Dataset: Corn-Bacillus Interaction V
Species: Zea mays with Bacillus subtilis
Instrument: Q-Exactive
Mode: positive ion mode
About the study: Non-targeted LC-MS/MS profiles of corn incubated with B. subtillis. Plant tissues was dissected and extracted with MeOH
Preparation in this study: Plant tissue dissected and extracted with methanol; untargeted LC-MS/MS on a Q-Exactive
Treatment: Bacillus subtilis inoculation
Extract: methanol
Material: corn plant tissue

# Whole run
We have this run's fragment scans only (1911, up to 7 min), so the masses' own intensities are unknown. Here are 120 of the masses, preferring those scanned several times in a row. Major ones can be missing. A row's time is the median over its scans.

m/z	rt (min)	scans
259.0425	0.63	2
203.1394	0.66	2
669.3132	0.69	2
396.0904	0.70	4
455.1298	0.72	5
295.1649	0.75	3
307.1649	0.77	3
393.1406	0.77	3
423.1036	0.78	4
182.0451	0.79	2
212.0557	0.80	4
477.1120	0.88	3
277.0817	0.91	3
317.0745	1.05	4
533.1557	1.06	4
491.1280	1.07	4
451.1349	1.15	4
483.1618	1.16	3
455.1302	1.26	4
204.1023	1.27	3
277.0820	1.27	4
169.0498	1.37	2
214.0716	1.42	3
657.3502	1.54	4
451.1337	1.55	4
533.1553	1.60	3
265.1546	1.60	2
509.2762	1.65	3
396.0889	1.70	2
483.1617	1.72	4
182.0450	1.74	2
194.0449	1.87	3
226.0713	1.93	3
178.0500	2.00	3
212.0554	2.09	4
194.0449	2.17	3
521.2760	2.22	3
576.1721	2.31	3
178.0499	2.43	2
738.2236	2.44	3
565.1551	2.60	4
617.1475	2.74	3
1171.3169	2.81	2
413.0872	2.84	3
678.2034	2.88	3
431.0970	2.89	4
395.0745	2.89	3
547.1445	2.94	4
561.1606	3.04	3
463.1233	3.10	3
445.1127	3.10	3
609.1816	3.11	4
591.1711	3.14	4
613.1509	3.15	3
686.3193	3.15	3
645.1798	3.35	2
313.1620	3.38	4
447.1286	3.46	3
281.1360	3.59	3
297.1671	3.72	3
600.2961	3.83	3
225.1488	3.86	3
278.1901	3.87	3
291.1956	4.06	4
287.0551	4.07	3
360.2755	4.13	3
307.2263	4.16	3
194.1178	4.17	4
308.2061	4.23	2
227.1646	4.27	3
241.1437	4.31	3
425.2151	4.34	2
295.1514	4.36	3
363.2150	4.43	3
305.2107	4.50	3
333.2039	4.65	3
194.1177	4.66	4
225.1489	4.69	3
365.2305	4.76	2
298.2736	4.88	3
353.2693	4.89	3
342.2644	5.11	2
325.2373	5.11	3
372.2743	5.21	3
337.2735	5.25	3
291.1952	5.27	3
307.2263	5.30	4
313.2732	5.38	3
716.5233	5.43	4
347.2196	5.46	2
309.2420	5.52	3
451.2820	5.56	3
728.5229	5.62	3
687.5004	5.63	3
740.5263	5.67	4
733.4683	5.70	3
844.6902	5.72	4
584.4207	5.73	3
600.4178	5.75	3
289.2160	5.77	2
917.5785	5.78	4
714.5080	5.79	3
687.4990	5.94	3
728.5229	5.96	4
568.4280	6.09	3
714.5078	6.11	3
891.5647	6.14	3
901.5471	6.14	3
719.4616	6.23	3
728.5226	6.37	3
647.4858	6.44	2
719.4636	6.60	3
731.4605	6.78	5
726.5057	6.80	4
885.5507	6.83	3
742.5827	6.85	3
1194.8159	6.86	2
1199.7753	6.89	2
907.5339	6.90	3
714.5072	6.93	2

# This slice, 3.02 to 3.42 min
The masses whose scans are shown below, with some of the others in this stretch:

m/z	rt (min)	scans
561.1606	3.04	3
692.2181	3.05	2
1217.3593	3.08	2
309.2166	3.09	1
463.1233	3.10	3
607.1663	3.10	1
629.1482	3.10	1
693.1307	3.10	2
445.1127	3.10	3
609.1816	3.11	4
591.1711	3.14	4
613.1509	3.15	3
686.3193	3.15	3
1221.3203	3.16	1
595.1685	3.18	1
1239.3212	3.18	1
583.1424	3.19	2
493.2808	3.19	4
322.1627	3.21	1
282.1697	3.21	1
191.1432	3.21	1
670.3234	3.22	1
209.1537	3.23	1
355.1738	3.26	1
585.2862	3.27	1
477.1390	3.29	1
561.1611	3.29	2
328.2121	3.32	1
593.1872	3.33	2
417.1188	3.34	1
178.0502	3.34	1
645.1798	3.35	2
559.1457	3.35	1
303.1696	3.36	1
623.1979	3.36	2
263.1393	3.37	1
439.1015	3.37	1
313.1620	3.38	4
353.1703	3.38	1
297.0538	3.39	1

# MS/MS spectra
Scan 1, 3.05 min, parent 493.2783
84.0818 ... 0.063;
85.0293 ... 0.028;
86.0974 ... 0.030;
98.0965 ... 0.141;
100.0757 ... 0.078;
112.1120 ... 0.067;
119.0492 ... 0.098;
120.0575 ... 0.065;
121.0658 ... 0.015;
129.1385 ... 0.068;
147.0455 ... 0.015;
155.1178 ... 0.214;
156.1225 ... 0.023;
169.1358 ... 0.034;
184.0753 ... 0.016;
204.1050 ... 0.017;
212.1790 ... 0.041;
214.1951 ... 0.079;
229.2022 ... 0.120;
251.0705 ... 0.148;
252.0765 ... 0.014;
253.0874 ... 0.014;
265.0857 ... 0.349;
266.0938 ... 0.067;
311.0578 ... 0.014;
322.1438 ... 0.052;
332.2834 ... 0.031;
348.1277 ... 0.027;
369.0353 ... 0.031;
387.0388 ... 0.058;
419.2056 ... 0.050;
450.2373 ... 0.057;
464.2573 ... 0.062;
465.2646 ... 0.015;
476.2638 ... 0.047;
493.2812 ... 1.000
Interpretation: C28H37N4O4+; most likely C28H36N4O4 as [M+H]+. No structure assigned.
Peak assignments:
84.0818: C5H10N+
85.0293: C4H5O2+
86.0974: C5H12N+
98.0965: C6H12N+
100.0757: C5H10NO+
112.1120: C7H14N+
119.0492: C8H7O+
120.0575: C8H8O+•
121.0658: C8H9O+
129.1385: C7H17N2+
155.1178: C8H15N2O+
184.0753: C12H10NO+
229.2022: C11H25N4O+
251.0705: C16H11O3+
265.0857: C17H13O3+
322.1438: C20H20NO3+
450.2373: C26H32N3O4+ loss of C2H5N
493.2812: C28H37N4O4+ (precursor)
Structure candidates for C28H36N4O4 [M+H]+, most likely first:
28% O=C1C2c3cc(ccc3OC2c2ccc(O)cc2)C2CC(O)=NCCCN1CCCCNCCCN2
17% O=C1CC2NCCCNCCCCN(CCCN1)C(=O)C=Cc1ccc(O)c(c1)Oc1ccc2cc1
5% O=C1CC2NCCCCNCCCN(CCCN1)C(=O)C1c3cc2ccc3OC1c1ccc(O)cc1
4% O=C1CC2NCCCNCCCCN(CCCN1)C(=O)C1c3c(cccc32)OC1c1ccc(O)cc1
46% something else

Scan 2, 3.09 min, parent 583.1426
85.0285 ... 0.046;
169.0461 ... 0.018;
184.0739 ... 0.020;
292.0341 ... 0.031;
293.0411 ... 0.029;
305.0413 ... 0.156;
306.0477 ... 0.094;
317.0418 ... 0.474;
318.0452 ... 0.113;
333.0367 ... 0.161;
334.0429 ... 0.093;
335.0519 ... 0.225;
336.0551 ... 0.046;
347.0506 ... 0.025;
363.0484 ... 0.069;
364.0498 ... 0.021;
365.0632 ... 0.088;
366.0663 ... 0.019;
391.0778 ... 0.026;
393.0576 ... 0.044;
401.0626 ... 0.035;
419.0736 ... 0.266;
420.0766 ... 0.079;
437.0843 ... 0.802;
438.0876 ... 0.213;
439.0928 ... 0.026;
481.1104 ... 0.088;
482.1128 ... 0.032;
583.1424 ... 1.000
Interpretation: C27H28NaO13+; most likely C27H28O13 as [M+Na]+. No structure assigned.
Peak assignments:
85.0285: C4H5O2+
305.0413: C16H10NaO5+
317.0418: C17H10NaO5+
333.0367: C17H10NaO6+
335.0519: C17H12NaO6+
363.0484: C18H12NaO7+
365.0632: C18H14NaO7+
393.0576: C19H14NaO8+
401.0626: C21H14NaO7+
419.0736: C21H16NaO8+
437.0843: C21H18NaO9+
481.1104: C23H22NaO10+
583.1424: C27H28NaO13+ (precursor)
Structure candidates for C27H28O13 [M+Na]+, most likely first:
28% Apimaysin, CC1OC(c2c(O)cc3oc(-c4ccc(O)cc4)cc(=O)c3c2O)C(OC2OC(C)C(O)C(O)C2O)C(O)C1=O
6% CC1OC(c2c(O)cc(O)c3c(=O)cc(-c4ccc(O)cc4)oc23)C(OC2OC(C)C(O)C(O)C2O)C(O)C1=O (in silico)
66% something else

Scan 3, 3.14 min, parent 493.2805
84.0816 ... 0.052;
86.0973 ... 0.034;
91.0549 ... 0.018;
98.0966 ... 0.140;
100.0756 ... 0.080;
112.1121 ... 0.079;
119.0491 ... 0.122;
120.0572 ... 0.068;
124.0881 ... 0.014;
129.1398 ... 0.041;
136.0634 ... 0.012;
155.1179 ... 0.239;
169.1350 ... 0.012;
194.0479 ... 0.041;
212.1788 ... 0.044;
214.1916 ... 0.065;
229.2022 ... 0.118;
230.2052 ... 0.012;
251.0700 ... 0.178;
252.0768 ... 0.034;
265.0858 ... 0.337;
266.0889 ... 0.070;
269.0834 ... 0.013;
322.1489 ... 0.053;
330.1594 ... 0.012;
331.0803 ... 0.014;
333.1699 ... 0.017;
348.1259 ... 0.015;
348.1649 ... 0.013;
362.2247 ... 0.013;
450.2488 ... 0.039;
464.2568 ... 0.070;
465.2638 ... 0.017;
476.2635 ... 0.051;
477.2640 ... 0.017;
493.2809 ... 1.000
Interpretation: [M+H]+ of C28H36N4O4; a weak lead is O=C1C2c3cc(ccc3OC2c2ccc(O)cc2)C2CC(O)=NCCCN1CCCCNCCCN2 or something close to it.
Peak assignments:
84.0816: C5H10N+
86.0973: C5H12N+
91.0549: C7H7+
98.0966: C6H12N+
100.0756: C5H10NO+
112.1121: C7H14N+
119.0491: C8H7O+
120.0572: C8H8O+•
155.1179: C8H15N2O+
214.1916: C11H24N3O+
229.2022: C11H25N4O+
251.0700: C16H11O3+
252.0768: C14H10N3O2+
265.0858: C17H13O3+
333.1699: C20H21N4O+
464.2568: C27H34N3O4+ loss of CH3N
493.2809: C28H37N4O4+ (precursor)
Structure candidates for C28H36N4O4 [M+H]+, most likely first:
35% O=C1C2c3cc(ccc3OC2c2ccc(O)cc2)C2CC(O)=NCCCN1CCCCNCCCN2
12% O=C1CC2NCCCNCCCCN(CCCN1)C(=O)C=Cc1ccc(O)c(c1)Oc1ccc2cc1
11% O=C1CC2NCCCNCCCCN(CCCN1)C(=O)C1c3c(cccc32)OC1c1ccc(O)cc1
6% O=C1CC2NCCCCNCCCN(CCCN1)C(=O)C1c3cc2ccc3OC1c1ccc(O)cc1
36% something else

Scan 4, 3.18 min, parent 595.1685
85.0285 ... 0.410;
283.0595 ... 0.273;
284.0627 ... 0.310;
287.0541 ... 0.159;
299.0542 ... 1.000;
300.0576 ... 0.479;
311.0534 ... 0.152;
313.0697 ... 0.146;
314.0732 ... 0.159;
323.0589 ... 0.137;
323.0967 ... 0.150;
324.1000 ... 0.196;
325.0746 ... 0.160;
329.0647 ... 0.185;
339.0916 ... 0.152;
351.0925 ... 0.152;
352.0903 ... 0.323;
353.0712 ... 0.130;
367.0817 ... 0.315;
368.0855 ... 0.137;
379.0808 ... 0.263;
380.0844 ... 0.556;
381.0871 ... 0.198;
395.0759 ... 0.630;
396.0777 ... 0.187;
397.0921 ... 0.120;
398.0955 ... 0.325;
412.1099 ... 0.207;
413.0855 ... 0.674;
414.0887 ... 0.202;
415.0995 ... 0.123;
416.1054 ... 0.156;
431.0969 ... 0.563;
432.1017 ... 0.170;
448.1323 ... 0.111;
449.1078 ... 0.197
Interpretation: Tentative composition C27H31O15+. A better scan would help confirm this.
Peak assignments:
85.0285: C4H5O2+
283.0595: C16H11O5+
287.0541: C15H11O6+
299.0542: C16H11O6+
313.0697: C17H13O6+
323.0967: C12H19O10+
324.1000: C19H16O5+•
329.0647: C17H13O7+
339.0916: C12H19O11+
351.0925: C13H19O11+
353.0712: C12H17O12+
367.0817: C20H15O7+
397.0921: C21H17O8+
413.0855: C21H17O9+
431.0969: C21H19O10+
449.1078: C21H21O11+

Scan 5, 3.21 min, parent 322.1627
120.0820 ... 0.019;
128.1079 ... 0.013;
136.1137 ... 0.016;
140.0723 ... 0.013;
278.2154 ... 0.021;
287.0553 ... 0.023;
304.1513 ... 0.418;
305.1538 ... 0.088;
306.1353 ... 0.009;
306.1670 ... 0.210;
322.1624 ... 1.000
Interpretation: Tentative composition C15H25NNaO5+.
Peak assignments:
304.1513: C15H23NNaO4+ loss of H2O
322.1624: C15H25NNaO5+ (precursor)

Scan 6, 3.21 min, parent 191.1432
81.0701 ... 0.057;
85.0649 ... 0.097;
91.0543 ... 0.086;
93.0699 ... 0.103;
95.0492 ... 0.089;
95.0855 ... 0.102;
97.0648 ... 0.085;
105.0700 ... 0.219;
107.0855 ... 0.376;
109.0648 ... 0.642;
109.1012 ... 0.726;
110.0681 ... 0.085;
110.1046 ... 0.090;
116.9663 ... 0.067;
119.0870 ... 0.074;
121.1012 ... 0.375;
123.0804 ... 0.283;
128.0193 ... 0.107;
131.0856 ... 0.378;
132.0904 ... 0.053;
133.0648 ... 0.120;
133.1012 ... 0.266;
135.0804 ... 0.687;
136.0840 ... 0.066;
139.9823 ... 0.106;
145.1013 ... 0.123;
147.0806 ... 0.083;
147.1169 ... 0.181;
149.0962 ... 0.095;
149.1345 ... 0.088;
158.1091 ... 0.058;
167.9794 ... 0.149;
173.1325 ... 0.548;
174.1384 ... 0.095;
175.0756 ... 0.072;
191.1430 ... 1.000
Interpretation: Composition C13H19O+; not identified further.
Peak assignments:
81.0701: C6H9+
85.0649: C5H9O+
91.0543: C7H7+
93.0699: C7H9+ loss of C6H10O
95.0492: C6H7O+ loss of C7H12
95.0855: C7H11+ loss of C6H8O
97.0648: C6H9O+ loss of C7H10
105.0700: C8H9+ loss of C5H10O
107.0855: C8H11+ loss of C5H8O
109.0648: C7H9O+ loss of C6H10
109.1012: C8H13+ loss of C5H6O
121.1012: C9H13+ loss of C4H6O
123.0804: C8H11O+ loss of C5H8
131.0856: C10H11+ loss of C3H8O
133.0648: C9H9O+ loss of C4H10
133.1012: C10H13+ loss of C3H6O
135.0804: C9H11O+ loss of C4H8
145.1013: C11H13+ loss of C2H6O
147.0806: C10H11O+ loss of C3H8
147.1169: C11H15+ loss of C2H4O
149.0962: C10H13O+ loss of C3H6
173.1325: C13H17+ loss of H2O
191.1430: C13H19O+ (precursor)

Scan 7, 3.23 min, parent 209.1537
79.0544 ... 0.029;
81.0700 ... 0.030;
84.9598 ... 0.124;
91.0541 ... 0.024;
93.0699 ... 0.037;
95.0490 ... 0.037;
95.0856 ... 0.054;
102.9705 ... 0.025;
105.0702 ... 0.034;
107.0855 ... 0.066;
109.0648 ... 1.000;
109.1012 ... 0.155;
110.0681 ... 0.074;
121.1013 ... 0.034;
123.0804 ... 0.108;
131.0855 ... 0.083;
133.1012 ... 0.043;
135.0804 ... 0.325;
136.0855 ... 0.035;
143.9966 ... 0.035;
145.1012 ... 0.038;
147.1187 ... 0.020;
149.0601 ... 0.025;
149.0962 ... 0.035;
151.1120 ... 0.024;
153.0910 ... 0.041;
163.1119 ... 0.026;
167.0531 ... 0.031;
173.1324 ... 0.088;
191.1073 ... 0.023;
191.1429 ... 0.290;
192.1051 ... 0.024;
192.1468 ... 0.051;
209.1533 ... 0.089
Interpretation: Composition C13H21O2+; not identified further.
Peak assignments:
95.0856: C7H11+
107.0855: C8H11+
109.0648: C7H9O+
109.1012: C8H13+
123.0804: C8H11O+ loss of C5H10O
131.0855: C10H11+
133.1012: C10H13+ loss of C3H8O2
135.0804: C9H11O+ loss of C4H10O
153.0910: C9H13O2+ loss of C4H8
173.1324: C13H17+ loss of 2 H2O
191.1429: C13H19O+ loss of H2O
209.1533: C13H21O2+ (precursor)

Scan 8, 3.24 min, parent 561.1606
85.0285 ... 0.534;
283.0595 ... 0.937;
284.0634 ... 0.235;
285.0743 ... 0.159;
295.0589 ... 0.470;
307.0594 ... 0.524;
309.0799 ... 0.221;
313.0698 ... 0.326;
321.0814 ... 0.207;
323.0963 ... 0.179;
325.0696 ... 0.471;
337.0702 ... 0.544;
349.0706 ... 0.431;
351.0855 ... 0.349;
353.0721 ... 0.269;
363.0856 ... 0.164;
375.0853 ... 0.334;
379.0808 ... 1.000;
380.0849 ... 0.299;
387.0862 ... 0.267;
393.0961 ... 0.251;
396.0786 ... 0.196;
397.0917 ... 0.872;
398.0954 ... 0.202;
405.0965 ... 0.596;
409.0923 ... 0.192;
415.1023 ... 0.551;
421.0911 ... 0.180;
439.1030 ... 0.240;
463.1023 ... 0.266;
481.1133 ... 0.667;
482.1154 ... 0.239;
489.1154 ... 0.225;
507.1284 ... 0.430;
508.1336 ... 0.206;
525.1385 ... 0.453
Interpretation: Likely cassiaoccidentalin A, CC1OC(c2c(O)cc3oc(-c4ccc(O)cc4)cc(=O)c3c2O)C(OC2OC(C)C(O)C(O)C2O)C(=O)C1O or a close isomer (C27H28O13, [M+H]+). Likely class: Flavonoids.
Peak assignments:
85.0285: C4H5O2+
283.0595: C16H11O5+
295.0589: C17H11O5+
307.0594: C18H11O5+
313.0698: C17H13O6+
321.0814: C12H17O10+
323.0963: C12H19O10+
325.0696: C18H13O6+
337.0702: C19H13O6+
349.0706: C20H13O6+
351.0855: C20H15O6+
353.0721: C12H17O12+
363.0856: C21H15O6+
379.0808: C21H15O7+
393.0961: C22H17O7+
397.0917: C21H17O8+
409.0923: C22H17O8+
415.1023: C21H19O9+
439.1030: C23H19O9+
463.1023: C25H19O9+
481.1133: C25H21O10+
507.1284: C27H23O10+ loss of 3 H2O
525.1385: C27H25O11+ loss of 2 H2O

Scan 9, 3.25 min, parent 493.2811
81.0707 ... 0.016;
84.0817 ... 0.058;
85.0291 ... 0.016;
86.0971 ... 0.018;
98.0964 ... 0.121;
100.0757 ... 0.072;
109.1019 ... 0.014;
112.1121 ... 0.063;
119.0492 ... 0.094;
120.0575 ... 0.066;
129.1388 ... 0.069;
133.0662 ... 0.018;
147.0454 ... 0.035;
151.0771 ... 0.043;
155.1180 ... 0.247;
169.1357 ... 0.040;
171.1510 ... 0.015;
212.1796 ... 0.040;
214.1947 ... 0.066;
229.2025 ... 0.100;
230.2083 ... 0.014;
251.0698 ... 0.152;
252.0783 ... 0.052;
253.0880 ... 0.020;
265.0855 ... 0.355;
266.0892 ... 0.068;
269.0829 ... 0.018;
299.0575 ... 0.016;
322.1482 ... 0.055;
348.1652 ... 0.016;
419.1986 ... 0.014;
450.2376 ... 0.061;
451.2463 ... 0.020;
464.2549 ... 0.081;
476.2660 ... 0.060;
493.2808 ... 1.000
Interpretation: [M+H]+ of C28H36N4O4; a weak lead is O=C1C2c3cc(ccc3OC2c2ccc(O)cc2)C2CC(O)=NCCCN1CCCCNCCCN2 or something close to it. Likely class: 2-arylbenzofuran flavonoids.
Peak assignments:
81.0707: C6H9+
84.0817: C5H10N+
85.0291: C4H5O2+
86.0971: C5H12N+
98.0964: C6H12N+
100.0757: C5H10NO+
109.1019: C8H13+
112.1121: C7H14N+
119.0492: C8H7O+
120.0575: C8H8O+•
129.1388: C7H17N2+
155.1180: C8H15N2O+
229.2025: C11H25N4O+
251.0698: C16H11O3+
252.0783: C16H12O3+•
265.0855: C17H13O3+
269.0829: C17H9N4+
419.1986: C25H27N2O4+ loss of C3H10N2
450.2376: C26H32N3O4+ loss of C2H5N
464.2549: C27H34N3O4+ loss of CH3N
493.2808: C28H37N4O4+ (precursor)
Structure candidates for C28H36N4O4 [M+H]+, most likely first:
38% O=C1C2c3cc(ccc3OC2c2ccc(O)cc2)C2CC(O)=NCCCN1CCCCNCCCN2
10% O=C1CC2NCCCNCCCCN(CCCN1)C(=O)C=Cc1ccc(O)c(c1)Oc1ccc2cc1
5% O=C1CC2NCCCNCCCCN(CCCN1)C(=O)C1c3c(cccc32)OC1c1ccc(O)cc1
47% something else

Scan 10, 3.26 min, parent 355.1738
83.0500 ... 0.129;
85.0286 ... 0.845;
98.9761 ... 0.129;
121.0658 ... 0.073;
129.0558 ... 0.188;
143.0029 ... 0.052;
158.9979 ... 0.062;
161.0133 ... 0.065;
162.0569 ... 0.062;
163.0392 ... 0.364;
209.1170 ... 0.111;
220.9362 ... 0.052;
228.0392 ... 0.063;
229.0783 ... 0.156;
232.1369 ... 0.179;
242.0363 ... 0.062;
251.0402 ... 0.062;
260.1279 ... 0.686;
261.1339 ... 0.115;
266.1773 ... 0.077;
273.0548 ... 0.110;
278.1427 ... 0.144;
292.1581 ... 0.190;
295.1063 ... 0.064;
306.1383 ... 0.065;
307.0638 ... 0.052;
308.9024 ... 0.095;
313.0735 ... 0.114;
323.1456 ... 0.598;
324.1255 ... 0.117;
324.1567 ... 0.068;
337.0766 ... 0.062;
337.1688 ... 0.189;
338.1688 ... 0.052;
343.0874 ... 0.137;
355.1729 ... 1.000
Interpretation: Neutral losses: C6H10O4 to 209.1170. Small ions: 85.0286 C4H5O2+.

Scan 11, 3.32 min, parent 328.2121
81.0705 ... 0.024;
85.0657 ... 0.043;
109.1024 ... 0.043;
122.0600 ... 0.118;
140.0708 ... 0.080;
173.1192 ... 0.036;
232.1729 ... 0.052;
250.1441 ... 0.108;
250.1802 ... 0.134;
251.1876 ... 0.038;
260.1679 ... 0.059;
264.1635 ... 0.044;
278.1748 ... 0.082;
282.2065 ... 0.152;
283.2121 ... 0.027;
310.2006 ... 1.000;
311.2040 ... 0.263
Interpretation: Composition C17H30NO5+; not identified further.
Peak assignments:
85.0657: C5H9O+
122.0600: C7H8NO+
140.0708: C7H10NO2+
250.1441: C14H20NO3+
250.1802: C15H24NO2+ loss of C2H6O3
278.1748: C16H24NO3+
282.2065: C16H28NO3+ loss of CH2O2
310.2006: C17H28NO4+ loss of H2O

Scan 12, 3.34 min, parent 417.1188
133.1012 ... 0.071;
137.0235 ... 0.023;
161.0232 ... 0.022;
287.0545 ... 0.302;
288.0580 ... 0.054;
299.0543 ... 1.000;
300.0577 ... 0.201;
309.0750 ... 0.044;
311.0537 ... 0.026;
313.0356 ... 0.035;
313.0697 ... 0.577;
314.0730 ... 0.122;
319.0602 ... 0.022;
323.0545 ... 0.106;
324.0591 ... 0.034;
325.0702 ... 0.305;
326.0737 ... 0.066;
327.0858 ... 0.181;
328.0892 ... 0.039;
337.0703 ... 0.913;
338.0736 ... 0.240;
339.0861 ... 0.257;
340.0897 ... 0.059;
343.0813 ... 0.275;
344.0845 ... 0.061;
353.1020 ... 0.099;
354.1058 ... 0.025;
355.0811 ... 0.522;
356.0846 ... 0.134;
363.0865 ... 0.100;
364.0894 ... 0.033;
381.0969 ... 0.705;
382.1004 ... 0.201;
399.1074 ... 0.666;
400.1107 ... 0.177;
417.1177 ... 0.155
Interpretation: [M+H]+ of C21H20O9; a weak lead is CC1OC(c2c(O)cc(O)c3c(=O)cc(-c4ccc(O)c(O)c4)oc23)CC(O)C1O or something close to it. Likely class: Flavonoids.
Peak assignments:
133.1012: C10H13+
287.0545: C15H11O6+
299.0543: C16H11O6+
309.0750: C18H13O5+
313.0697: C17H13O6+
323.0545: C18H11O6+
325.0702: C18H13O6+ loss of C3H8O3
327.0858: C18H15O6+ loss of C3H6O3
337.0703: C19H13O6+
339.0861: C19H15O6+ loss of C2H6O3
343.0813: C18H15O7+ loss of C3H6O2
353.1020: C20H17O6+ loss of CH2O2 + H2O
355.0811: C19H15O7+ loss of C2H6O2
363.0865: C21H15O6+ loss of 3 H2O
381.0969: C21H17O7+ loss of 2 H2O
399.1074: C21H19O8+ loss of H2O
417.1177: C21H21O9+ (precursor)
Structure candidates for C21H20O9 [M+H]+, most likely first:
13% CC1OC(c2c(O)cc(O)c3c(=O)cc(-c4ccc(O)c(O)c4)oc23)CC(O)C1O
4% CC1OC(c2c(O)cc3oc(-c4ccc(O)c(O)c4)cc(=O)c3c2O)CC(O)C1O
83% something else

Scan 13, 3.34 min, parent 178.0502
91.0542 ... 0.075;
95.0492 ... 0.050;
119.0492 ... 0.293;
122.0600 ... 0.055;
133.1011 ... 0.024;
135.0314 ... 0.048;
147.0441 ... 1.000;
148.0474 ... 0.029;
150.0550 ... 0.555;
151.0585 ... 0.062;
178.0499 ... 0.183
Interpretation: Composition C9H8NO3+; not identified further.

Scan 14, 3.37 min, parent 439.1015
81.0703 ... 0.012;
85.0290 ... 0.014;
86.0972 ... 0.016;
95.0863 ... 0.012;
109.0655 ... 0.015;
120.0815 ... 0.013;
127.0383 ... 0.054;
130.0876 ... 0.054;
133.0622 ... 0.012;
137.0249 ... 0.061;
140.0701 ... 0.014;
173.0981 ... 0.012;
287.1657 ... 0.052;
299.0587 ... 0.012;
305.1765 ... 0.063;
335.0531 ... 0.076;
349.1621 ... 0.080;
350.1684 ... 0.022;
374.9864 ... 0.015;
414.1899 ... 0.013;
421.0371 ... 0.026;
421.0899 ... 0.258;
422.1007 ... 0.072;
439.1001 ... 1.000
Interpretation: Elutes with scan 12, and the two masses fit one molecule, C21H20O9, as [M+H]+ there and [M+Na]+ here. That would make the ion C21H20NaO9+.
Peak assignments:
81.0703: C6H9+
85.0290: C4H5O2+
95.0863: C7H11+
109.0655: C7H9O+
127.0383: C6H7O3+
133.0622: C7H10NaO+
335.0531: C17H12NaO6+
421.0899: C21H18NaO8+ loss of H2O
439.1001: C21H20NaO9+ (precursor)

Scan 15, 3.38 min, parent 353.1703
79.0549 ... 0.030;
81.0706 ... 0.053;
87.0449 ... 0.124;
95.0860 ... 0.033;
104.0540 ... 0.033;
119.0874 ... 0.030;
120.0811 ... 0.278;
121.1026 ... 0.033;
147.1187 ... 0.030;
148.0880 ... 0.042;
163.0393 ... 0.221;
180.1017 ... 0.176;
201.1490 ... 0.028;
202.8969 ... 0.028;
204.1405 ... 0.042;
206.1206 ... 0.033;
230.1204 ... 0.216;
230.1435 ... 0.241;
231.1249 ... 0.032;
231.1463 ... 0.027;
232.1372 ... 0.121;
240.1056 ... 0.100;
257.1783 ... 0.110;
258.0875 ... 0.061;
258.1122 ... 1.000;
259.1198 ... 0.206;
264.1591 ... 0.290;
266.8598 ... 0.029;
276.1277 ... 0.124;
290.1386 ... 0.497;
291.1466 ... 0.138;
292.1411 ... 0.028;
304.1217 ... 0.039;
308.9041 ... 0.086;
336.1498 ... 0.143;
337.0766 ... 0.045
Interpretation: Tentative composition C17H25N2O6+.
Peak assignments:
81.0706: C6H9+
87.0449: C4H7O2+
120.0811: C8H10N+
163.0393: C9H7O3+
180.1017: C10H14NO2+
258.1122: C15H16NO3+
259.1198: C15H17NO3+•
264.1591: C15H22NO3+ loss of C2H3NO3
290.1386: C16H20NO4+ loss of CH5NO2
291.1466: C16H21NO4+•

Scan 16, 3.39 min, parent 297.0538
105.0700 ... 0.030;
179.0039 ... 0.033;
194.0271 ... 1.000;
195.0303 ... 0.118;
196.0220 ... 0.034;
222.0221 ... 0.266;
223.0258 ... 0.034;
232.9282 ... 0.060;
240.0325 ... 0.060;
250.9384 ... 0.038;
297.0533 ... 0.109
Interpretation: Tentative composition C12H13N2O5S+.
Peak assignments:
194.0271: C9H8NO2S+
222.0221: C10H8NO3S+ loss of C2H5NO2
240.0325: C10H10NO4S+ loss of C2H3NO
297.0533: C12H13N2O5S+ (precursor)

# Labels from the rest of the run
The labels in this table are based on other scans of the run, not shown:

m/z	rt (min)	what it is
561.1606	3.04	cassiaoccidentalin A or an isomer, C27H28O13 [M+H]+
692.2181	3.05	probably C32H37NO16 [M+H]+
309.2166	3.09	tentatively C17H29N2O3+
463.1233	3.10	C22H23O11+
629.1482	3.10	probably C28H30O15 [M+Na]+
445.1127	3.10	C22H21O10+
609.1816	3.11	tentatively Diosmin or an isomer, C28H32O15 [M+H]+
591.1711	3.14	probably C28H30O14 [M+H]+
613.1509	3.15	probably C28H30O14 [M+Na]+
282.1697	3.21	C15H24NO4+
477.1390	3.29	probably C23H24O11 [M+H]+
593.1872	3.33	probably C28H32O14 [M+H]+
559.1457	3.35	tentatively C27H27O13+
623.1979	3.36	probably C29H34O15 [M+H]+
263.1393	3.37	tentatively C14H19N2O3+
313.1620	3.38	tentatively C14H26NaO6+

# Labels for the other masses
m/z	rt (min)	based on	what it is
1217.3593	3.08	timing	probably [2M+H]+ of the molecule that gives 609.1816 (tentatively Diosmin or an isomer)
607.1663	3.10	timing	probably [M+H]+ of the molecule that gives 629.1482 (C28H30O15)
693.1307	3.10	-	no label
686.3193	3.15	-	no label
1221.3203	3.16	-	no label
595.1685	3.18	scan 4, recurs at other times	tentatively C27H31O15+ (perhaps background, or a peak's tail)
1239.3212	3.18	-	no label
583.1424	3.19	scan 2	probably C27H28O13 [M+Na]+
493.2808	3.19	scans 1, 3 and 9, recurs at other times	tentatively O=C1C2c3cc(ccc3OC2c2ccc(O)cc2)C2CC(O)=NCCCN1CCCCNCCCN2 or an isomer, C28H36N4O4 [M+H]+ (perhaps background, or a peak's tail)
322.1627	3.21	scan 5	tentatively C15H25NNaO5+
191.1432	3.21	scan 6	C13H19O+
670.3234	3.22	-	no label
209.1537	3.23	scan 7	C13H21O2+
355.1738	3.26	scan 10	no label
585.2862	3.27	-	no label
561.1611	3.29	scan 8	likely cassiaoccidentalin A or an isomer, C27H28O13 [M+H]+
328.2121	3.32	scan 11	C17H30NO5+
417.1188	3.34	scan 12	tentatively CC1OC(c2c(O)cc(O)c3c(=O)cc(-c4ccc(O)c(O)c4)oc23)CC(O)C1O or an isomer, C21H20O9 [M+H]+
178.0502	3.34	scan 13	probably C9H8NO3+
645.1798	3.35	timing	probably [M+Na]+ of the molecule that gives 623.1979 (C29H34O15)
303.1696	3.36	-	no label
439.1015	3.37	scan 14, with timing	probably [M+Na]+ of the molecule that gives 417.1188 (C21H20O9)
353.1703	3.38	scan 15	tentatively C17H25N2O6+
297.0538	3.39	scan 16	tentatively C12H13N2O5S+

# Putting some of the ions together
- At 3.10 min, 2 masses probably come from one molecule, C28H30O15: 629.1482 [M+Na]+ and 607.1663 [M+H]+.
- At 3.11 min, 2 masses probably come from one molecule, tentatively Diosmin or an isomer (C28H32O15): 609.1816 [M+H]+ and 1217.3593 [2M+H]+.
- At 3.34 min, 2 masses probably come from one molecule, tentatively CC1OC(c2c(O)cc(O)c3c(=O)cc(-c4ccc(O)c(O)c4)oc23)CC(O)C1O or an isomer (C21H20O9): 417.1188 [M+H]+ and 439.1015 [M+Na]+.
- At 3.36 min, 2 masses probably come from one molecule, C29H34O15: 623.1979 [M+H]+ and 645.1798 [M+Na]+.